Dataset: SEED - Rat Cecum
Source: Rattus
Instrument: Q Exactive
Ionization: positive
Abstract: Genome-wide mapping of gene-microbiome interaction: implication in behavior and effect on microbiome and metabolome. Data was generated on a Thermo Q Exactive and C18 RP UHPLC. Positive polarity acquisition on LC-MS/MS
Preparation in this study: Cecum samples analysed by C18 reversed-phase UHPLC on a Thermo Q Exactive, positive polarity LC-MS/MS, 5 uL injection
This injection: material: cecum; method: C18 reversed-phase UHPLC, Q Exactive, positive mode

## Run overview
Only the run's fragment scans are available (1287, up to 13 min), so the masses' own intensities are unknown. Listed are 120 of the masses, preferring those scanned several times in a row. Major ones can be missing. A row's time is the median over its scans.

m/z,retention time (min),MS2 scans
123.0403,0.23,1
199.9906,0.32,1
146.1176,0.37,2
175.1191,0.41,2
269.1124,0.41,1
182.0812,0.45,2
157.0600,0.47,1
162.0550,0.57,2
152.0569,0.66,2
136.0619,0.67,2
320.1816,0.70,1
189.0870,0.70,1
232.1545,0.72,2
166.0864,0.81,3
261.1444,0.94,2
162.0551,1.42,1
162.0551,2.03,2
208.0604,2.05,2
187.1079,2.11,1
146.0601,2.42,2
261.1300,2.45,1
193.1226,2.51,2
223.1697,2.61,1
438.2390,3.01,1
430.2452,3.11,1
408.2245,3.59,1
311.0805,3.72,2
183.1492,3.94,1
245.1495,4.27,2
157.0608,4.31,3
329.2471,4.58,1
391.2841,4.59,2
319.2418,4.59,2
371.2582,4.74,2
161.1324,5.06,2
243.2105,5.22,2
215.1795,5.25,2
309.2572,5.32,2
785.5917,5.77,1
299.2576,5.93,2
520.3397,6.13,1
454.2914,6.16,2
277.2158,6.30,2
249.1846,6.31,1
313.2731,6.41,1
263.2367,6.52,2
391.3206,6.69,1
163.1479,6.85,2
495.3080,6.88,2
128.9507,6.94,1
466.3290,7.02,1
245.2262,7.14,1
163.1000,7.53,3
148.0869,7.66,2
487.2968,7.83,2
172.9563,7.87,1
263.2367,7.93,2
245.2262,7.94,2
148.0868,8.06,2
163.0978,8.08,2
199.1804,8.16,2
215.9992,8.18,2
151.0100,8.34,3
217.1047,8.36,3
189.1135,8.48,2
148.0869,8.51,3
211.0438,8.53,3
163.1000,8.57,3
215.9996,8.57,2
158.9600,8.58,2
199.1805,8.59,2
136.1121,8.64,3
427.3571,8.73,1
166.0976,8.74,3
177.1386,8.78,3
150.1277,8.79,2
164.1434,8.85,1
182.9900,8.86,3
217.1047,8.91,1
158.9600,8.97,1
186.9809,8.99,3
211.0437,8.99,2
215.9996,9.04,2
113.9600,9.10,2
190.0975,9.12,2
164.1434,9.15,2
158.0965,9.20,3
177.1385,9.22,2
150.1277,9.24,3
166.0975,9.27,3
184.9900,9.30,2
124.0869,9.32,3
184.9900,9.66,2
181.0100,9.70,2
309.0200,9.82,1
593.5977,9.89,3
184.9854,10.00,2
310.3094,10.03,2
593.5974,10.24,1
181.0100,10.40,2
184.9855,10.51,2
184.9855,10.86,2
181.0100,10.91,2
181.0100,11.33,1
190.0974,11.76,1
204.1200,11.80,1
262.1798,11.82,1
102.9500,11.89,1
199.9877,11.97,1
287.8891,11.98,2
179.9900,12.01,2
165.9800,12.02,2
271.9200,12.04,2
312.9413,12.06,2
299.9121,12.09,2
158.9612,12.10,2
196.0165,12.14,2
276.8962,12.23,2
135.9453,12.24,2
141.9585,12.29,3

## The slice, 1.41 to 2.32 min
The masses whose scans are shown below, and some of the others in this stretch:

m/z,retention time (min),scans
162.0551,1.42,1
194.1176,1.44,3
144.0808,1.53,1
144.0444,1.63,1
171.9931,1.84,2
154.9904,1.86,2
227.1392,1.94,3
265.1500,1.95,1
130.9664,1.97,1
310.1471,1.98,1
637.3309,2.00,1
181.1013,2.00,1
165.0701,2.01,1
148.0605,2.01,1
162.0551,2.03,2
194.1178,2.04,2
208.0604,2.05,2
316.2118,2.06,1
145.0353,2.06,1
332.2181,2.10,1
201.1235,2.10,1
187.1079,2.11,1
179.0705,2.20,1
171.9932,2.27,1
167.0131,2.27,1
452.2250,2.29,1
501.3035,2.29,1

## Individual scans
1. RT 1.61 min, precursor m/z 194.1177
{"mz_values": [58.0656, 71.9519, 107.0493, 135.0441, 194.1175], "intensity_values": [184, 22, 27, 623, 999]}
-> [M]+ of C11H16NO2; best candidate, uncertain: (4-carboxyphenyl)methyl-trimethylazanium, C[N+](C)(C)Cc1ccc(C(=O)O)cc1. (p = 0.58).
Fragment ions:
- 194.1175 precursor
- 135.0441 C8H7O2+ (C3H9N lost)
- 107.0493 C7H7O+ (C4H9NO lost)
- 58.0656 C3H8N+
Chance of each structure for C11H16NO2 [M]+:
- (4-carboxyphenyl)methyl-trimethylazanium, C[N+](C)(C)Cc1ccc(C(=O)O)cc1: 58%
- (3-carboxyphenyl)methyl-trimethylazanium, C[N+](C)(C)Cc1cccc(C(=O)O)c1: 6%
- not listed: 36%

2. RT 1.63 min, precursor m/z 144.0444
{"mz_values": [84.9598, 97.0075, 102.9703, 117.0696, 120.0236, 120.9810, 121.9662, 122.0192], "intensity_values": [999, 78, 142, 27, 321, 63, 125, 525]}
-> Composition C9H6NO+; not identified further. This ion alone may not settle the call. Some main peaks are unassigned, so the spectrum may be mixed.

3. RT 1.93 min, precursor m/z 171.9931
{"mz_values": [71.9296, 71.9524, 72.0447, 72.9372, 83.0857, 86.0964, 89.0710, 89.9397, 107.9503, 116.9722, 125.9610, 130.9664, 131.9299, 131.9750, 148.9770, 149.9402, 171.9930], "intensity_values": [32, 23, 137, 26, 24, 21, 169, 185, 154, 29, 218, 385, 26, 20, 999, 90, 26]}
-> Reads as inorganic or metal-containing ion. (p = 0.80)

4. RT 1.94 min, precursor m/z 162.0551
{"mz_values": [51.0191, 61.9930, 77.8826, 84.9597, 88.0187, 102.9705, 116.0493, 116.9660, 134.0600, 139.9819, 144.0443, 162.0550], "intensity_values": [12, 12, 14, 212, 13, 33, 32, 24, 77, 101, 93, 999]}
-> Best ion formula, uncertain: C9H8NO2+.

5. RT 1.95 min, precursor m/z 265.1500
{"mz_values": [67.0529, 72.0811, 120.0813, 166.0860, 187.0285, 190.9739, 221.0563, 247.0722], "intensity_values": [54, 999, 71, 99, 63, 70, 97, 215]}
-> Fragments with one fitting formula: 120.0813 C8H10N+, 72.0811 C4H10N+.

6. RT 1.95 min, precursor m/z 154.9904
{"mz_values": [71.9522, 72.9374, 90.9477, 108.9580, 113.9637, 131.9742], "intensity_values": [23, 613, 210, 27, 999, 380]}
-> Reads as inorganic or metal-containing ion. (p = 0.80)

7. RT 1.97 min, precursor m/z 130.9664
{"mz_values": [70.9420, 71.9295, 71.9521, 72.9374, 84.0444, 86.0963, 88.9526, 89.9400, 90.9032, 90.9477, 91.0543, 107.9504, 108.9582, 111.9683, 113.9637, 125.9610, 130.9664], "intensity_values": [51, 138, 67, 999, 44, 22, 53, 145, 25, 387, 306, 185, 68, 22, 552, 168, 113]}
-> Reads as inorganic or metal-containing ion. (p = 0.80)

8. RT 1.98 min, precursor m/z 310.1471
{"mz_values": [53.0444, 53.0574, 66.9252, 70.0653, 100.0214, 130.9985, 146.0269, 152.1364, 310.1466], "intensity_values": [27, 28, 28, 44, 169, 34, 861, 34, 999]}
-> Best ion formula, uncertain: C16H24NO3S+. (p = 0.51).
Fragment ions:
- 310.1466 precursor
- 146.0269 C5H8NO2S+
- 100.0214 C4H6NS+
- 70.0653 C4H8N+
Chance of each structure for C16H23NO3S [M+H]+:
- CCC(C)(C)c1ccc(OCC2NC(C(=O)O)CS2)cc1: 14%
- Cc1ccc(C(C)(C)C)c(OCC2NC(C(=O)O)CS2)c1: 6%
- not listed: 80%

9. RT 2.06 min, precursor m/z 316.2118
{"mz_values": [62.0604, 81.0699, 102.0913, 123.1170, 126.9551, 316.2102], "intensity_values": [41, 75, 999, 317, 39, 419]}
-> Ion C16H30NO5+, likely [M+H]+ of C16H29NO5; structure open. (p = 0.89).
Fragment ions:
- 316.2102 precursor
- 123.1170 C9H15+
- 102.0913 C5H12NO+
- 81.0699 C6H9+
- 62.0604 C2H8NO+

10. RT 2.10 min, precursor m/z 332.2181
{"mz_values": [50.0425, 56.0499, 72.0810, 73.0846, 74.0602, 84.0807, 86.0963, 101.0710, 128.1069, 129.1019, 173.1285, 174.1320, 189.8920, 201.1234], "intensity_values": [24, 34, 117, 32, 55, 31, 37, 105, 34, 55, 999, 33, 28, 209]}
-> Ion C15H30N3O5+, likely [M+H]+ of C15H29N3O5; structure open. (p = 1.00).
Fragment ions:
- 201.1234 C9H17N2O3+
- 173.1285 C8H17N2O2+
- 129.1019 C6H13N2O+
- 101.0710 C4H9N2O+
- 74.0602 C3H8NO+
- 72.0810 C4H10N+
Chance of each structure for C15H29N3O5 [M+H]+:
- Thr-Val-Leu, CC(C)CC(NC(=O)C(NC(=O)C(N)C(C)O)C(C)C)C(=O)O: 21%
- Thr-Val-Ile, CCC(C)C(NC(=O)C(NC(=O)C(N)C(C)O)C(C)C)C(=O)O: 9%
- not listed: 70%

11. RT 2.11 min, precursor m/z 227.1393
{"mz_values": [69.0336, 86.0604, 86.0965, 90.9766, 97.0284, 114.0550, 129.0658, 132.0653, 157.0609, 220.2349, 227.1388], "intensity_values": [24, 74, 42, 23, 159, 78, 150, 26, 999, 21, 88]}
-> [M+H]+ of C11H18N2O3; best candidate, uncertain: pentobarbital, CCCC(C)C1(CC)C(=O)NC(=O)NC1=O. (p = 0.61).
Fragment ions:
- 227.1388 precursor
- 157.0609 C6H9N2O3+ (C5H10 lost)
- 129.0658 C5H9N2O2+ (C6H10O lost)
- 114.0550 C5H8NO2+
- 97.0284 C5H5O2+
- 86.0965 C5H12N+
- 86.0604 C4H8NO+
Chance of each structure for C11H18N2O3 [M+H]+:
- pentobarbital, CCCC(C)C1(CC)C(=O)NC(=O)NC1=O: 61%
- Amobarbital, CCC1(CCC(C)C)C(=O)N=C(O)NC1=O: 14%
- 5-ethyl-5-pentan-3-yl-1,3-diazinane-2,4,6-trione, CCC(CC)C1(CC)C(=O)NC(=O)NC1=O: 8%
- not listed: 17%

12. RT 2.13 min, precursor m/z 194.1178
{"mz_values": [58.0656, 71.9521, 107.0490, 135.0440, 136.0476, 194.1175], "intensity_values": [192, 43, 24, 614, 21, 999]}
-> [M]+ of C11H16NO2; best candidate, uncertain: (4-carboxyphenyl)methyl-trimethylazanium, C[N+](C)(C)Cc1ccc(C(=O)O)cc1. (p = 0.58).
Fragment ions:
- 194.1175 precursor
- 135.0440 C8H7O2+ (C3H9N lost)
- 58.0656 C3H8N+
Chance of each structure for C11H16NO2 [M]+:
- (4-carboxyphenyl)methyl-trimethylazanium, C[N+](C)(C)Cc1ccc(C(=O)O)cc1: 58%
- (3-carboxyphenyl)methyl-trimethylazanium, C[N+](C)(C)Cc1cccc(C(=O)O)c1: 6%
- not listed: 36%

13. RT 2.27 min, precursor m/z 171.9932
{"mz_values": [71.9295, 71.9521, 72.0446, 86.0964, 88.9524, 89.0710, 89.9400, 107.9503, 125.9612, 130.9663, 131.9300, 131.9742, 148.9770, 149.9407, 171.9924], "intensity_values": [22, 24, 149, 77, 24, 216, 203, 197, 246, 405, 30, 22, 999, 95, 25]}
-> Reads as inorganic or metal-containing ion. (p = 0.80)

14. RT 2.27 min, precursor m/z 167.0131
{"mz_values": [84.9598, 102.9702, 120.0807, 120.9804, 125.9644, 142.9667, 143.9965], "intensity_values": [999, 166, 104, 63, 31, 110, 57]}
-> Probably not a sample metabolite as such: calcium adduct ion, CaC5H7N2O2+. (p = 0.86)

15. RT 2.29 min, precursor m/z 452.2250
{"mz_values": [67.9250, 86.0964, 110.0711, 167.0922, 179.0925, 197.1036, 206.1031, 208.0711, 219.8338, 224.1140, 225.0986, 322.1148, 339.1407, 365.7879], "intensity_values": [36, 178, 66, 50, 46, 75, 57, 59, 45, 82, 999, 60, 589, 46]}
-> Fragments with one fitting formula: 110.0711 C5H8N3+, 86.0964 C5H12N+. Commonly read as 86.0964 (leucine or isoleucine immonium), though other structures fit.

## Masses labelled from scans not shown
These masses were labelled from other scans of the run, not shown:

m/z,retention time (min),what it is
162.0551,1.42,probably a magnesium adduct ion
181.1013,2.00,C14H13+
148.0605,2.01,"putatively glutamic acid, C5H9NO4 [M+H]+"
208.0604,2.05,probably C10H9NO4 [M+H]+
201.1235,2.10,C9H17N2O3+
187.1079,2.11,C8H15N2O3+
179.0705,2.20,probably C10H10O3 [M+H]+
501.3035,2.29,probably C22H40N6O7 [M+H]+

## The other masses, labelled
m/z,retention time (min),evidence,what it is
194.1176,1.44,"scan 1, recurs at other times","tentatively (4-carboxyphenyl)methyl-trimethylazanium, C11H16NO2 [M]+, usually a lab contaminant (perhaps background, or a peak's tail)"
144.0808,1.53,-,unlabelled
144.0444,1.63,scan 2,probably C9H6NO+ (the spectrum may be mixed)
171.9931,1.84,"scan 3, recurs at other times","probably an inorganic or metal-containing ion (perhaps background, or a peak's tail)"
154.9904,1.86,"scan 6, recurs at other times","probably an inorganic or metal-containing ion (perhaps background, or a peak's tail)"
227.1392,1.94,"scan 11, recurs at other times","tentatively pentobarbital, C11H18N2O3 [M+H]+ (perhaps background, or a peak's tail)"
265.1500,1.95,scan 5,unlabelled
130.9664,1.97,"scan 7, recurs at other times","probably an inorganic or metal-containing ion (perhaps background, or a peak's tail)"
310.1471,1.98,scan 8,tentatively C16H24NO3S+
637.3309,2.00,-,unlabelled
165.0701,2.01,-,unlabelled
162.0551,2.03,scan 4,tentatively C9H8NO2+
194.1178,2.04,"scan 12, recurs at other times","tentatively (4-carboxyphenyl)methyl-trimethylazanium, C11H16NO2 [M]+, usually a lab contaminant (perhaps background, or a peak's tail)"
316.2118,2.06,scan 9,probably C16H29NO5 [M+H]+
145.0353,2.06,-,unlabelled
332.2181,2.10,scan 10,probably C15H29N3O5 [M+H]+
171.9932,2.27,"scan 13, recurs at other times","probably an inorganic or metal-containing ion (perhaps background, or a peak's tail)"
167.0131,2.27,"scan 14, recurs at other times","probably a calcium adduct ion (perhaps background, or a peak's tail)"
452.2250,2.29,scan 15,unlabelled